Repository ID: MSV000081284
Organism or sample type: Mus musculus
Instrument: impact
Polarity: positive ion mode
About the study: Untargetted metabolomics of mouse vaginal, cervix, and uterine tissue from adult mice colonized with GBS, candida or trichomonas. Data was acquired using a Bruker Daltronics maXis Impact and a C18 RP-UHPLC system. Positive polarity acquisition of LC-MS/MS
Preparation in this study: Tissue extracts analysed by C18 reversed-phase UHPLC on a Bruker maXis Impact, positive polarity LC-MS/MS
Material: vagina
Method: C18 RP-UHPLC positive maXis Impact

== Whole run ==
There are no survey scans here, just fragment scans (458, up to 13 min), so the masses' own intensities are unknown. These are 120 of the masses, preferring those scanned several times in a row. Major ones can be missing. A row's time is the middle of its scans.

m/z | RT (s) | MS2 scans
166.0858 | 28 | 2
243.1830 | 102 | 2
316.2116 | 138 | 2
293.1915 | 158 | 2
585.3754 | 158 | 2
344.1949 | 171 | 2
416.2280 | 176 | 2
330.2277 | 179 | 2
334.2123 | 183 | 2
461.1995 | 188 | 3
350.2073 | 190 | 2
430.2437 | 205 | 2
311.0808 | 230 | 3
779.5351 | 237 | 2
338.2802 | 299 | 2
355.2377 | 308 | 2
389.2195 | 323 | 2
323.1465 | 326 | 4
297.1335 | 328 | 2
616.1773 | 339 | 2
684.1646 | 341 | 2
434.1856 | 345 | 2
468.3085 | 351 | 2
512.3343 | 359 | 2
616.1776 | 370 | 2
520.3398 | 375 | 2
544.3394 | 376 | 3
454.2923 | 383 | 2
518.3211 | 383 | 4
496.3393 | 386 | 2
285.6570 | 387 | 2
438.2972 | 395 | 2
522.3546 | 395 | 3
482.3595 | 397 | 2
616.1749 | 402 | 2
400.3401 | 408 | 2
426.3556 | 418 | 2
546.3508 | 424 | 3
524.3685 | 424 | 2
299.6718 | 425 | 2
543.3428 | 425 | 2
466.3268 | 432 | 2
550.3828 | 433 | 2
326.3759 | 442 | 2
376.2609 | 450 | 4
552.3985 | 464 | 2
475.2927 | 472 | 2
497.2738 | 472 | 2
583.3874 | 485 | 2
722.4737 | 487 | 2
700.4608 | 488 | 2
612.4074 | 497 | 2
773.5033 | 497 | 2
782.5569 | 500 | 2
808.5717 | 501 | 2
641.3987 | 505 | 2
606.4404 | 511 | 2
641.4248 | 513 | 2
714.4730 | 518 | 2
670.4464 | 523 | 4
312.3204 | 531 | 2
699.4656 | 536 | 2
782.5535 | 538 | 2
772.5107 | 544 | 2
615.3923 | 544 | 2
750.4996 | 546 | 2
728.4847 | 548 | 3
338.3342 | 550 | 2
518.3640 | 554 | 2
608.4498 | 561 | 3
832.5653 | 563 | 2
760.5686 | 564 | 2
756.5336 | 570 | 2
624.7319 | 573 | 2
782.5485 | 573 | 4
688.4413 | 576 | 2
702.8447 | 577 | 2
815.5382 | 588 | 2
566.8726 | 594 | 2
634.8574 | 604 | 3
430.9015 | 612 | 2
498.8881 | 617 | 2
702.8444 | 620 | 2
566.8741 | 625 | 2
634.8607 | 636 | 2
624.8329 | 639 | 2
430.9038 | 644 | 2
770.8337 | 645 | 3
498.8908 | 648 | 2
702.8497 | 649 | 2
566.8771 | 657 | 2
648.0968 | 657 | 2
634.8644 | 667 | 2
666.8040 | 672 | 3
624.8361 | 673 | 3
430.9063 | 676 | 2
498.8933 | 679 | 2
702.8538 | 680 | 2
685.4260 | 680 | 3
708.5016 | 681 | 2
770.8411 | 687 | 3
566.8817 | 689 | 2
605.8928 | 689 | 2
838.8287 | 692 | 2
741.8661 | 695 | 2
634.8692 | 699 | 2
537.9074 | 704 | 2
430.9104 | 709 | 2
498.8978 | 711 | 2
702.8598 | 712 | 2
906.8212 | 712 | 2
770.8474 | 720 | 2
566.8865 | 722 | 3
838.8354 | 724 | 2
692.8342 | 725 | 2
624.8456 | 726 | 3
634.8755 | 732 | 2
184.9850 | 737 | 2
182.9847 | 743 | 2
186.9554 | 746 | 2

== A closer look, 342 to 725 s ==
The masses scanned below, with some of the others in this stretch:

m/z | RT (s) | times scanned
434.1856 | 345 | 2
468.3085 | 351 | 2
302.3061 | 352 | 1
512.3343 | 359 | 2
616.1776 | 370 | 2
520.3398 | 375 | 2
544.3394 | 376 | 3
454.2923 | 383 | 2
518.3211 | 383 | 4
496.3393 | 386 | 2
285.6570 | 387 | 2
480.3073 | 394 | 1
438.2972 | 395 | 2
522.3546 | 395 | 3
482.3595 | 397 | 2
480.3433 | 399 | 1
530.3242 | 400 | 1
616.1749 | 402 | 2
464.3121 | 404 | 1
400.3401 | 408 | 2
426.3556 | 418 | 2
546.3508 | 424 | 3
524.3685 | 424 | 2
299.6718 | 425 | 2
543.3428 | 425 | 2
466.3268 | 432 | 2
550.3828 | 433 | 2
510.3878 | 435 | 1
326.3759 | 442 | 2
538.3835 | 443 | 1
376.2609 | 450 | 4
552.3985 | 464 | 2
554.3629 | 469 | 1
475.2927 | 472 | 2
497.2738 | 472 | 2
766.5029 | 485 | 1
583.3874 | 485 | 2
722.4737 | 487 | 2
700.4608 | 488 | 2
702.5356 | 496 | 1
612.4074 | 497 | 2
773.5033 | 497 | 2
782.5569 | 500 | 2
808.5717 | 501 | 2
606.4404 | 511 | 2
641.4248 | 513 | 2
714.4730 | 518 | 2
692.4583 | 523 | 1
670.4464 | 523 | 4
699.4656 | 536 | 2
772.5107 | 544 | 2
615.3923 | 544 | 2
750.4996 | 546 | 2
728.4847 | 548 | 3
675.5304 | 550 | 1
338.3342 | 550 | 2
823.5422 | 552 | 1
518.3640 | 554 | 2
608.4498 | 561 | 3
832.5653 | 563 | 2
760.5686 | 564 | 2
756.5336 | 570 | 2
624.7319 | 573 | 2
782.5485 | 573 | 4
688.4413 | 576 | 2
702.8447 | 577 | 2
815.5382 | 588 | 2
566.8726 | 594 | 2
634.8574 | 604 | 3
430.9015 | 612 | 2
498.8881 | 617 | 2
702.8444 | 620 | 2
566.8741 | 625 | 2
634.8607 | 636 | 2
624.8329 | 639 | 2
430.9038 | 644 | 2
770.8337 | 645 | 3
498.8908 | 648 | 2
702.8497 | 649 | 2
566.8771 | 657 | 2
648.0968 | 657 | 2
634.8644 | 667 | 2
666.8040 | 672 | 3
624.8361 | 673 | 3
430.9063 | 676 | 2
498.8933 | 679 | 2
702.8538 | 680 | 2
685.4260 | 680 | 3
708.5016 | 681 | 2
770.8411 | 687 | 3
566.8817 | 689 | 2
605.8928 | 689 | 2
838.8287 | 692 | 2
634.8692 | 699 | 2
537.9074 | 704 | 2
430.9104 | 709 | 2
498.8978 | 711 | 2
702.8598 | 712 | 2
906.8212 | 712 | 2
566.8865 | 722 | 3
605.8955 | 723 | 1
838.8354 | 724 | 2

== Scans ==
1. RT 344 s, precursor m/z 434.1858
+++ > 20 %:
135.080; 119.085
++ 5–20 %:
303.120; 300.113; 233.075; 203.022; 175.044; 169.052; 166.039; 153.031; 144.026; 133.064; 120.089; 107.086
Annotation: Small ions: 107.086 C8H11+. Formula: undetermined. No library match.

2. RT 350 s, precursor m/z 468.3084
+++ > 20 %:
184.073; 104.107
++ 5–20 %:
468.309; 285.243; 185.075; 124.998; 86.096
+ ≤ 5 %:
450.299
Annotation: Level 3: LPC 14:0 | C22H46NO7P | [M+H]+. Branching and the place of the chain on the backbone are not determined.
Peaks:
- 86.096 C5H12N+
- 104.107 C5H14NO+
- 124.998 C2H6O4P+
- 184.073 C5H15NO4P+
- 285.243 C17H33O3+
- 468.309 C22H47NO7P+ (precursor)

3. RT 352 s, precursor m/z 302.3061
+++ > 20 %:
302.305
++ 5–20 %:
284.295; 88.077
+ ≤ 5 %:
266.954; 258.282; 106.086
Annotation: Ion formula C18H40NO2+; adduct and structure open.
Peaks:
- 284.295 C18H38NO+
- 302.305 C18H40NO2+ (precursor)

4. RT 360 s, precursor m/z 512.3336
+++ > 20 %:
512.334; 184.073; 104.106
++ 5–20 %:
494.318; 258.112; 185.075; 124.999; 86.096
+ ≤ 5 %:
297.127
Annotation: Tentatively the lipid LPC 16:0;O (C24H50NO8P, [M+H]+).
Peaks:
- 86.096 C5H12N+
- 104.106 C5H14NO+
- 124.999 C2H6O4P+
- 184.073 C5H15NO4P+
- 494.318 C24H49NO7P+
- 512.334 C24H51NO8P+ (precursor)

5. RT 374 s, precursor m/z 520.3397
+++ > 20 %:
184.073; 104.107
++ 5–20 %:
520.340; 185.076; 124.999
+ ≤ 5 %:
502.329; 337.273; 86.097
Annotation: Level 3: LPC 18:2 | C26H50NO7P | [M+H]+.
Peaks:
- 86.097 C5H12N+
- 104.107 C5H14NO+
- 124.999 C2H6O4P+
- 184.073 C5H15NO4P+
- 502.329 C26H49NO6P+
- 520.340 C26H51NO7P+ (precursor)

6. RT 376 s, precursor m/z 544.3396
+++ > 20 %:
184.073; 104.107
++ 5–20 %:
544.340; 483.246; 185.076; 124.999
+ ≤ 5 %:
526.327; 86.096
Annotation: Probably LPC 20:4, C28H50NO7P, as [M+H]+.
Peaks:
- 86.096 C5H12N+
- 104.107 C5H14NO+
- 124.999 C2H6O4P+
- 184.073 C5H15NO4P+
- 544.340 C28H51NO7P+ (precursor)

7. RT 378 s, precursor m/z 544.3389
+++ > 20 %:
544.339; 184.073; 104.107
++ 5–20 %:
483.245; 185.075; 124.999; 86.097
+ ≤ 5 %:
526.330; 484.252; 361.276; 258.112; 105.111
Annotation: Probably LPC 20:4, C28H50NO7P, as [M+H]+.
Peaks:
- 86.097 C5H12N+
- 104.107 C5H14NO+
- 124.999 C2H6O4P+
- 184.073 C5H15NO4P+
- 526.330 C28H49NO6P+
- 544.339 C28H51NO7P+ (precursor)

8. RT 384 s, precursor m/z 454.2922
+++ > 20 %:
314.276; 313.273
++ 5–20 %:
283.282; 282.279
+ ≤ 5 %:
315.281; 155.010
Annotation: [M+H]+ of LPE 16:0, C21H44NO7P (rule-based lipid annotation). Branching and the place of the chain on the backbone are not determined.
Peaks:
- 155.010 C3H8O5P+
- 282.279 C18H36NO+
- 313.273 C19H37O3+

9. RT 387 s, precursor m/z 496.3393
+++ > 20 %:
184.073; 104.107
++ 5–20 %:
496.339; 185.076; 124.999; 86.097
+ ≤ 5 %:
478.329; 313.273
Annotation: [M+H]+ of LPC 16:0, C24H50NO7P (rule-based lipid annotation). The spectrum gives chain length, not branching or attachment site.
Peaks:
- 86.097 C5H12N+
- 104.107 C5H14NO+
- 124.999 C2H6O4P+
- 184.073 C5H15NO4P+
- 313.273 C19H37O3+
- 496.339 C24H51NO7P+ (precursor)

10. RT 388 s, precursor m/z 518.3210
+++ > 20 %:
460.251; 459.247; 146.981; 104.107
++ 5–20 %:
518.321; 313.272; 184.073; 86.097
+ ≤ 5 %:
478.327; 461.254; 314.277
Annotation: Appears at about the same time as scan 9, and the two masses fit one molecule, C24H50NO7P, as [M+H]+ there and [M+Na]+ here. Tentative: LPC 16:0 (C24H50NO7P, [M+Na]+).
Peaks:
- 86.097 C5H12N+
- 104.107 C5H14NO+
- 146.981 C2H5NaO4P+
- 313.272 C19H37O3+
- 459.247 C21H41NaO7P+

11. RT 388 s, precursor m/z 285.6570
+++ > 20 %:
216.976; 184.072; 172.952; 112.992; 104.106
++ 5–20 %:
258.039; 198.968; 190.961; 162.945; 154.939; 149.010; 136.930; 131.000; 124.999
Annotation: Reads as inorganic or metal-containing ion. This scan alone may not settle the call.

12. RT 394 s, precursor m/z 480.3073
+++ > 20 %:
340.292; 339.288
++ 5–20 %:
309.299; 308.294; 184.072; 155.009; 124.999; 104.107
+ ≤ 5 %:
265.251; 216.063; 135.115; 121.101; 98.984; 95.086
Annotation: Ion formula C23H47NO7P+; adduct and structure open.
Peaks:
- 95.086 C7H11+
- 104.107 C5H14NO+
- 124.999 C2H6O4P+
- 135.115 C10H15+
- 155.009 C3H8O5P+
- 184.072 C5H15NO4P+
- 265.251 C18H33O+
- 308.294 C20H38NO+
- 339.288 C21H39O3+

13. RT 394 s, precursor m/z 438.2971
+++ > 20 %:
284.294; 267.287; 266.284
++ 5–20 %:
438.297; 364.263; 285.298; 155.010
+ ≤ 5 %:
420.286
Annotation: C21H44NO6P, seen as [M+H]+: LPE O-16:1. Double-bond position and branching are not determined.
Peaks:
- 155.010 C3H8O5P+
- 266.284 C18H36N+
- 284.294 C18H38NO+
- 364.263 C18H39NO4P+
- 420.286 C21H43NO5P+
- 438.297 C21H45NO6P+ (precursor)

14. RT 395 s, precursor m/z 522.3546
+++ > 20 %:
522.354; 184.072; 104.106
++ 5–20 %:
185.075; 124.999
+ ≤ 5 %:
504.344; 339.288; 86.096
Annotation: [M+H]+ of LPC 18:1, C26H52NO7P (rule-based lipid annotation).
Peaks:
- 86.096 C5H12N+
- 104.106 C5H14NO+
- 124.999 C2H6O4P+
- 184.072 C5H15NO4P+
- 339.288 C21H39O3+
- 504.344 C26H51NO6P+
- 522.354 C26H53NO7P+ (precursor)

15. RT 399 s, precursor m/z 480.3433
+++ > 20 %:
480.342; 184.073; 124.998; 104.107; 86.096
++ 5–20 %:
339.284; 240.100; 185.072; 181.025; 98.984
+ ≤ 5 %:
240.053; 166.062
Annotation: C24H51NO6P+; most likely C24H50NO6P as [M+H]+. No structure assigned.
Peaks:
- 86.096 C5H12N+
- 98.984 H4O4P+
- 104.107 C5H14NO+
- 124.998 C2H6O4P+
- 166.062 C5H13NO3P+
- 181.025 C5H10O5P+
- 184.073 C5H15NO4P+
- 480.342 C24H51NO6P+ (precursor)

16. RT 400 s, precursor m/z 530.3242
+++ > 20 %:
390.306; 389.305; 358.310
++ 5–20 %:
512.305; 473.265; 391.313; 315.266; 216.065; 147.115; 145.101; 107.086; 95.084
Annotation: lysophosphatidylethanolamine; LPE 22:4; C27H48NO7P; [M+H]+.
Peaks:
- 95.084 C7H11+
- 107.086 C8H11+
- 145.101 C11H13+
- 147.115 C11H15+
- 216.065 C12H10NO3+
- 315.266 C22H35O+
- 358.310 C24H40NO+
- 389.305 C25H41O3+
- 473.265 C24H42O7P+

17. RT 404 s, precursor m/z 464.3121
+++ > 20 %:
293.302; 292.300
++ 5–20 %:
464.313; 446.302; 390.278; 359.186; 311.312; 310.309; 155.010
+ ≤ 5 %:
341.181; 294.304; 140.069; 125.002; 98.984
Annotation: C23H47NO6P+; most likely C23H46NO6P as [M+H]+. No structure assigned. Likely class: Glycerophospholipids.
Candidates for C23H46NO6P [M+H]+, with the chance of each:
- CCCCCC=CCC=CCCCCCCCCNCCOP(=O)(O)OCC(O)CO (in silico): 14%
- something else: 86%
Peaks:
- 155.010 C3H8O5P+
- 292.300 C20H38N+
- 310.309 C20H40NO+
- 390.278 C20H41NO4P+
- 446.302 C23H45NO5P+
- 464.313 C23H47NO6P+ (precursor)

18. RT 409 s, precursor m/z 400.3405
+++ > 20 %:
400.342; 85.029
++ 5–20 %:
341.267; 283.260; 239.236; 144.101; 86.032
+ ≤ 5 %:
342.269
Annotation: Ion formula C23H46NO4+; adduct and structure open. Likely class: Fatty Acyls.
Peaks:
- 85.029 C4H5O2+
- 144.101 C7H14NO2+
- 239.236 C16H31O+
- 283.260 C18H35O2+
- 341.267 C20H37O4+
- 400.342 C23H46NO4+ (precursor)

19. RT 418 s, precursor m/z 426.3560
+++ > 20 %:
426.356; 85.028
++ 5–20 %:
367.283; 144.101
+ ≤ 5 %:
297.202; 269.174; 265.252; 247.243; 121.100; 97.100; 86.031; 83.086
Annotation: CAR 18:1, C25H47NO4, [M+H]+ (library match).
Peaks:
- 85.028 C4H5O2+
- 144.101 C7H14NO2+
- 247.243 C18H31+
- 265.252 C18H33O+
- 269.174 C15H25O4+
- 367.283 C22H39O4+
- 426.356 C25H48NO4+ (precursor)

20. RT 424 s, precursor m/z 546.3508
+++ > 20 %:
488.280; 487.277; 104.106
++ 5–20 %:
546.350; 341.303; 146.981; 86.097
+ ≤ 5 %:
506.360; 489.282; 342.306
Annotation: C26H54NO7P, seen as [M+Na]+: LPC 18:0.
Peaks:
- 86.097 C5H12N+
- 104.106 C5H14NO+
- 146.981 C2H5NaO4P+
- 341.303 C21H41O3+
- 487.277 C23H45NaO7P+

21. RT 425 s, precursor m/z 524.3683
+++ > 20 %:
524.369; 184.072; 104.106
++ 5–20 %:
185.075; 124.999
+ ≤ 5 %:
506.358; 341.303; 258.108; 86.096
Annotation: Appears at about the same time as scan 20, and the two masses fit one molecule, C26H54NO7P, as [M+Na]+ there and [M+H]+ here. lysophosphatidylcholine; LPC 18:0; C26H54NO7P; [M+H]+. Branching and the place of the chain on the backbone are not determined.
Peaks:
- 86.096 C5H12N+
- 104.106 C5H14NO+
- 124.999 C2H6O4P+
- 184.072 C5H15NO4P+
- 341.303 C21H41O3+
- 524.369 C26H55NO7P+ (precursor)

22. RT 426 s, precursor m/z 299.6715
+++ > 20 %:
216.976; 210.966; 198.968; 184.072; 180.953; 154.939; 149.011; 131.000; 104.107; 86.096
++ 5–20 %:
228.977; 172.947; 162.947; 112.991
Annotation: Small ions: 86.096 C5H12N+. Formula: undetermined. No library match.

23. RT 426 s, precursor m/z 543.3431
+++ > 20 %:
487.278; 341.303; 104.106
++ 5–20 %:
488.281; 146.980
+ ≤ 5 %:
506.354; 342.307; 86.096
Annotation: Probably LPS 18:0, C24H48NO9P, as [M+NH4]+. Another ion of the same compound would help confirm this.
Peaks:
- 86.096 C5H12N+
- 104.106 C5H14NO+
- 341.303 C21H41O3+
- 487.278 C20H44N2O9P+

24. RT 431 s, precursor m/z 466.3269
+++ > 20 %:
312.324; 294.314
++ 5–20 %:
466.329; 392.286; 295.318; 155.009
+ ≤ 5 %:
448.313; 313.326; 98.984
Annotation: C23H49NO6P+; most likely C23H48NO6P as [M+H]+. No structure assigned.
Candidates for C23H48NO6P [M+H]+, with the chance of each:
- CCCCCCCCC=CCCCCCCCCNCCOP(=O)(O)OCC(O)CO (in silico): 9%
- something else: 91%
Peaks:
- 155.009 C3H8O5P+
- 294.314 C20H40N+
- 312.324 C20H42NO+
- 448.313 C23H47NO5P+
- 466.329 C23H49NO6P+ (precursor)

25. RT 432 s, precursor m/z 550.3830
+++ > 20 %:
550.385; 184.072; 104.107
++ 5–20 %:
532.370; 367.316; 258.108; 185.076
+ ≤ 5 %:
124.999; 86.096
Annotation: Fragments are those of a lysophosphatidylcholine. Mass fits LPC 20:1, C28H56NO7P, as [M+H]+.
Peaks:
- 86.096 C5H12N+
- 104.107 C5H14NO+
- 184.072 C5H15NO4P+
- 258.108 C8H21NO6P+
- 532.370 C28H55NO6P+
- 550.385 C28H57NO7P+ (precursor)

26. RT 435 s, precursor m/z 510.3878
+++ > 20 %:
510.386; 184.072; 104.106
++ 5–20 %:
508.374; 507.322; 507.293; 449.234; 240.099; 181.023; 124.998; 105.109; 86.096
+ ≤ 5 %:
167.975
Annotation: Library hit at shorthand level: LPC O-18:0 | C26H56NO6P | [M+H]+.
Peaks:
- 104.106 C5H14NO+
- 184.072 C5H15NO4P+
- 510.386 C26H57NO6P+ (precursor)

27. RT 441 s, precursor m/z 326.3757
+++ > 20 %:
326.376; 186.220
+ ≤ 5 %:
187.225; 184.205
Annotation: Didecyl-dimethylammonium, CCCCCCCCCC[N+](C)(C)CCCCCCCCCC or a close isomer (C22H48N, [M]+).
Peaks:
- 184.205 C12H26N+
- 186.220 C12H28N+
- 326.376 C22H48N+ (precursor)

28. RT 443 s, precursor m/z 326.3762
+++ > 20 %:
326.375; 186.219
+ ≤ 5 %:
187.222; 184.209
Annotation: Ion formula C22H48N+; adduct and structure open. This scan alone may not settle the call.

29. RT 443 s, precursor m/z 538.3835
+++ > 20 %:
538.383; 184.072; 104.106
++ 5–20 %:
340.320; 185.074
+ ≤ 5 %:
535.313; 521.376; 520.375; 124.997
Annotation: [M+H]+ of LPC 19:0, C27H56NO7P (rule-based lipid annotation). Branching and the place of the chain on the backbone are not determined.
Peaks:
- 104.106 C5H14NO+
- 184.072 C5H15NO4P+
- 340.320 C21H42NO2+
- 520.375 C27H55NO6P+
- 538.383 C27H57NO7P+ (precursor)

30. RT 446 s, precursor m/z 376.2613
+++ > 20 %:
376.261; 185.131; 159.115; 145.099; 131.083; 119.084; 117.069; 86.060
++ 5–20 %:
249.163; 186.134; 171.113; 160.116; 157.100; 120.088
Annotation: C26H34NO+; most likely C26H33NO as [M+H]+. No structure assigned.
Peaks:
- 86.060 C4H8NO+
- 117.069 C9H9+
- 119.084 C9H11+
- 145.099 C11H13+
- 157.100 C12H13+
- 159.115 C12H15+
- 185.131 C14H17+
- 249.163 C19H21+
- 376.261 C26H34NO+ (precursor)

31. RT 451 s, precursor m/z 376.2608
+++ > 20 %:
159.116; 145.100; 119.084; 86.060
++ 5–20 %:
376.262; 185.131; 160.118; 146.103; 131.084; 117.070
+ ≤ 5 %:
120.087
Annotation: Ion formula probably C26H34NO+.
Peaks:
- 86.060 C4H8NO+
- 117.070 C9H9+
- 119.084 C9H11+
- 131.084 C10H11+
- 145.100 C11H13+
- 159.116 C12H15+
- 185.131 C14H17+
- 376.262 C26H34NO+ (precursor)

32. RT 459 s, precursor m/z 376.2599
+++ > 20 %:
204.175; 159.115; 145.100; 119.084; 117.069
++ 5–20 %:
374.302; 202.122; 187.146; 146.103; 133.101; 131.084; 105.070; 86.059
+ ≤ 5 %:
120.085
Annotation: C26H34NO+; most likely C26H33NO as [M+H]+. No structure assigned.
Peaks:
- 86.059 C4H8NO+
- 105.070 C8H9+
- 117.069 C9H9+
- 119.084 C9H11+
- 131.084 C10H11+
- 133.101 C10H13+
- 145.100 C11H13+
- 159.115 C12H15+
- 187.146 C14H19+
- 202.122 C13H16NO+
- 204.175 C14H22N+

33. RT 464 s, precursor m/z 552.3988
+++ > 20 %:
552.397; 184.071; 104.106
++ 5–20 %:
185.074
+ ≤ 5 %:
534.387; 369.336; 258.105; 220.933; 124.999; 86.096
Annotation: lysophosphatidylcholine; LPC 20:0; C28H58NO7P; [M+H]+.
Peaks:
- 104.106 C5H14NO+
- 184.071 C5H15NO4P+
- 534.387 C28H57NO6P+
- 552.397 C28H59NO7P+ (precursor)

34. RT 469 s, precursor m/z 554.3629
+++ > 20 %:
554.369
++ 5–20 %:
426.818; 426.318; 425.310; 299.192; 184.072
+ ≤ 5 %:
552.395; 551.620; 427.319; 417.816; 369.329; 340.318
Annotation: Candidate ion formulas, none certain: C30H53NO6P+, score 0.11. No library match.

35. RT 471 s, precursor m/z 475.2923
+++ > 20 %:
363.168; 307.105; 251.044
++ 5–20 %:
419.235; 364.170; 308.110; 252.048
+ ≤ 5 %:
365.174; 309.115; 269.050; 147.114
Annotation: [M+H]+ of C28H43O4P; best candidate, uncertain: bis(2,4-ditert-butylphenyl) hydrogen phosphate, CC(C)(C)c1ccc(OP(=O)(O)Oc2ccc(C(C)(C)C)cc2C(C)(C)C)c(C(C)(C)C)c1.
Candidates for C28H43O4P [M+H]+, with the chance of each:
- bis(2,4-ditert-butylphenyl) hydrogen phosphate, CC(C)(C)c1ccc(OP(=O)(O)Oc2ccc(C(C)(C)C)cc2C(C)(C)C)c(C(C)(C)C)c1: 57%
- something else: 43%
Peaks:
- 251.044 C12H12O4P+
- 307.105 C16H20O4P+
- 363.168 C20H28O4P+
- 419.235 C24H36O4P+

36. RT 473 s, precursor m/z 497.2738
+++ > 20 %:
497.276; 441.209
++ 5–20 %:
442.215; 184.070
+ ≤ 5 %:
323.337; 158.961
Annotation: Elutes with scan 35, and the two masses fit one molecule, C28H43O4P, as [M+H]+ there and [M+Na]+ here. Without that clue: Ion formula probably C24H41N4O5S+. This scan alone may not settle the call.

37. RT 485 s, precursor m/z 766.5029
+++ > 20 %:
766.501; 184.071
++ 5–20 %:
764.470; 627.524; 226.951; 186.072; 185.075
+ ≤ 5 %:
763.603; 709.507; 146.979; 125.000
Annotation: C42H73NO9P+; most likely C42H72NO9P as [M+H]+. No structure assigned.
Peaks:
- 184.071 C5H15NO4P+
- 766.501 C42H73NO9P+ (precursor)

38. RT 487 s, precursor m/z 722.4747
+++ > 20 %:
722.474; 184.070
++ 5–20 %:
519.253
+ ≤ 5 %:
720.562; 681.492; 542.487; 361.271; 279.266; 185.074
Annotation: Level 3: PC 32:6 | C40H68NO8P | [M+H]+.
Peaks:
- 279.266 C19H35O+
- 722.474 C40H69NO8P+ (precursor)

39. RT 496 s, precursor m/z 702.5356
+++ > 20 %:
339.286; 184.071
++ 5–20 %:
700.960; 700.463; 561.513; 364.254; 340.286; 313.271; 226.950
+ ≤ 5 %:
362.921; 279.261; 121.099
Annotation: Ion formula C39H77NO7P+; adduct and structure open.
Peaks:
- 184.071 C5H15NO4P+
- 313.271 C19H37O3+
- 339.286 C21H39O3+
- 340.286 C20H38NO3+

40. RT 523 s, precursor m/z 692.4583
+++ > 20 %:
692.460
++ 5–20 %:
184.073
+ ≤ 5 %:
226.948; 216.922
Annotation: Ion formula probably C39H67NO7P+. This scan alone may not settle the call.
Peaks:
- 184.073 C5H15NO4P+
- 692.460 C39H67NO7P+ (precursor)

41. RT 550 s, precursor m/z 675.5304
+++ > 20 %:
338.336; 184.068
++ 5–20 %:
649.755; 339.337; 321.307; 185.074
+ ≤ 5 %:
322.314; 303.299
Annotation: Ion formula probably C40H76KO5+. Another ion of the same compound would help confirm this. Much of the strong signal is not assigned to this ion.

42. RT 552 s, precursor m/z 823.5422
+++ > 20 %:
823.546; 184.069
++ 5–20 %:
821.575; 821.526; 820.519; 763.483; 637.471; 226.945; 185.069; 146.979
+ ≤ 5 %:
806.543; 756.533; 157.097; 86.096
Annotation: Ion formula probably C44H81NaO10P+. Another ion of the same compound would help confirm this.
Peaks:
- 763.483 C41H73NaO9P+
- 823.546 C44H81NaO10P+ (precursor)

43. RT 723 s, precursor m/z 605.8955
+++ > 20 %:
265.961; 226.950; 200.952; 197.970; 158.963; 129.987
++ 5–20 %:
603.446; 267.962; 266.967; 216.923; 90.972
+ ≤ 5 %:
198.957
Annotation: Reads as inorganic or metal-containing ion.

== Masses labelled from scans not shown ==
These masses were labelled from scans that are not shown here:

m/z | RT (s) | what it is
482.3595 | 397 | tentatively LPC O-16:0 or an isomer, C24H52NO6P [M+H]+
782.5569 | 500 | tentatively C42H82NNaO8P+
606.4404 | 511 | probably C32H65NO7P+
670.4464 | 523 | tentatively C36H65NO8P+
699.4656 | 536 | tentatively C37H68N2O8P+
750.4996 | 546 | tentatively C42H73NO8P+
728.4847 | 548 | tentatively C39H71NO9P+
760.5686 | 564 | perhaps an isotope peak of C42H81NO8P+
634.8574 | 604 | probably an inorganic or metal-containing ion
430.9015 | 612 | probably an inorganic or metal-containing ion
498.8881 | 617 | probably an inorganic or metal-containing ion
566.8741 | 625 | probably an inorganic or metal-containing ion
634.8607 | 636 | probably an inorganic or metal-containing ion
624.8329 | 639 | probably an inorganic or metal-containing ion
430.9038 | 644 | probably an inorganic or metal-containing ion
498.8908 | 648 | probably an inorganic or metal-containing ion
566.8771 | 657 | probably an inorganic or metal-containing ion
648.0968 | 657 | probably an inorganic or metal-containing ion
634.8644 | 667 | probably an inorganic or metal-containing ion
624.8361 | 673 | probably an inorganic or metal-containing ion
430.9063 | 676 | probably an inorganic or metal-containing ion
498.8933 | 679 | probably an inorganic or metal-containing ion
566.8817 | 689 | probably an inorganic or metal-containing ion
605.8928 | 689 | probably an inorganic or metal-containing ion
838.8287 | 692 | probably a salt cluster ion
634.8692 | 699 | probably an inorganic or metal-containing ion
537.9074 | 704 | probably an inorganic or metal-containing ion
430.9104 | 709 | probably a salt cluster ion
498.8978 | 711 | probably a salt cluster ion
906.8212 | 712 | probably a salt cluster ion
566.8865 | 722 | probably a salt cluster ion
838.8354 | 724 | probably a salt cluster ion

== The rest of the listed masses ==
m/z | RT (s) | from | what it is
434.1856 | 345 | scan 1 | not assigned
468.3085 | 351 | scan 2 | LPC 14:0, C22H46NO7P [M+H]+
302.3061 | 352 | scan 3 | C18H40NO2+
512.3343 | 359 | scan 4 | tentatively LPC 16:0;O, C24H50NO8P [M+H]+
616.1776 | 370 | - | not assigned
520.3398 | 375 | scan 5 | LPC 18:2, C26H50NO7P [M+H]+
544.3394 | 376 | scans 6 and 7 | likely LPC 20:4, C28H50NO7P [M+H]+
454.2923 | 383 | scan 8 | LPE 16:0, C21H44NO7P [M+H]+
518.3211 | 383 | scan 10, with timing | probably [M+Na]+ of the molecule that gives 496.3393 (LPC 16:0)
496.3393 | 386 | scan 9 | LPC 16:0, C24H50NO7P [M+H]+
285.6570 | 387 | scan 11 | probably an inorganic or metal-containing ion
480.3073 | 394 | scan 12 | C23H47NO7P+
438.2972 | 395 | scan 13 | putatively LPE O-16:1, C21H44NO6P [M+H]+
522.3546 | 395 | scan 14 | LPC 18:1, C26H52NO7P [M+H]+
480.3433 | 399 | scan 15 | probably C24H50NO6P [M+H]+
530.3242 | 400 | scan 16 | LPE 22:4, C27H48NO7P [M+H]+
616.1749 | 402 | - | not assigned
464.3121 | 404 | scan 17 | probably C23H46NO6P [M+H]+
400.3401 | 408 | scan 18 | C23H46NO4+
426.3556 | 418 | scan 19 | putatively CAR 18:1, C25H47NO4 [M+H]+
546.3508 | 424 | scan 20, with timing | probably [M+Na]+ of the molecule that gives 524.3685 (LPC 18:0)
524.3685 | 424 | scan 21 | LPC 18:0, C26H54NO7P [M+H]+
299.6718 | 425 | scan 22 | not assigned
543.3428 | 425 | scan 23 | likely LPS 18:0, C24H48NO9P [M+NH4]+
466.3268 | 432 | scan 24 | probably C23H48NO6P [M+H]+
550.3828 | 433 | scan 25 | LPC 20:1, C28H56NO7P [M+H]+
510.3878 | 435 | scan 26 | putatively LPC O-18:0, C26H56NO6P [M+H]+
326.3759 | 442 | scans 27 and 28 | Didecyl-dimethylammonium or an isomer, C22H48N [M]+, usually a lab contaminant
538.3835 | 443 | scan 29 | LPC 19:0, C27H56NO7P [M+H]+
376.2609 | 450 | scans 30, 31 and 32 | probably C26H33NO [M+H]+
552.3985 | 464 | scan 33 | LPC 20:0, C28H58NO7P [M+H]+
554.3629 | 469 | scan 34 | not assigned
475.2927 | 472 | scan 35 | tentatively bis(2,4-ditert-butylphenyl) hydrogen phosphate, C28H43O4P [M+H]+, usually a lab contaminant
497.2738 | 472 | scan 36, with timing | tentatively C24H41N4O5S+, though it may just be [M+Na]+ of the molecule that gives 475.2927 (C28H43O4P), usually a lab contaminant
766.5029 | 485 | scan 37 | probably C42H72NO9P [M+H]+
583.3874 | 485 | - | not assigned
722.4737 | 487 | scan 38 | PC 32:6, C40H68NO8P [M+H]+
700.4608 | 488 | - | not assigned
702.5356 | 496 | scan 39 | C39H77NO7P+
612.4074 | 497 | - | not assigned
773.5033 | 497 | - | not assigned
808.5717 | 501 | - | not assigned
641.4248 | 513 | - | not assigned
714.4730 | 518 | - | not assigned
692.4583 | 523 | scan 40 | tentatively C39H67NO7P+
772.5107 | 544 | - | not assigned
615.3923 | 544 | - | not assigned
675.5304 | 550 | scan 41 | tentatively C40H76KO5+ (the spectrum may be mixed)
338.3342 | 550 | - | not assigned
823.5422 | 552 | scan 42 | tentatively C44H81NaO10P+
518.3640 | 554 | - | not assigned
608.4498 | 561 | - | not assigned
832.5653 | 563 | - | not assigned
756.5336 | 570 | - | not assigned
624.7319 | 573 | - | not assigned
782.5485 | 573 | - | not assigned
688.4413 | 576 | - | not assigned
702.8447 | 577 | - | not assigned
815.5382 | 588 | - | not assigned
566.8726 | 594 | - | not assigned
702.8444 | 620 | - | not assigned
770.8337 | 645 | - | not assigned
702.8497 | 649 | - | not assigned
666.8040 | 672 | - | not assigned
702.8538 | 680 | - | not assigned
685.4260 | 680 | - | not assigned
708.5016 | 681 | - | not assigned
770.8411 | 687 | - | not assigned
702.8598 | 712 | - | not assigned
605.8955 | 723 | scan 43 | probably an inorganic or metal-containing ion

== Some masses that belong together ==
- At 386 s, 2 masses probably come from one molecule, LPC 16:0 (C24H50NO7P): 496.3393 [M+H]+ and 518.3211 [M+Na]+.
- At 424 s, 2 masses probably come from one molecule, LPC 18:0 (C26H54NO7P): 524.3685 [M+H]+ and 546.3508 [M+Na]+.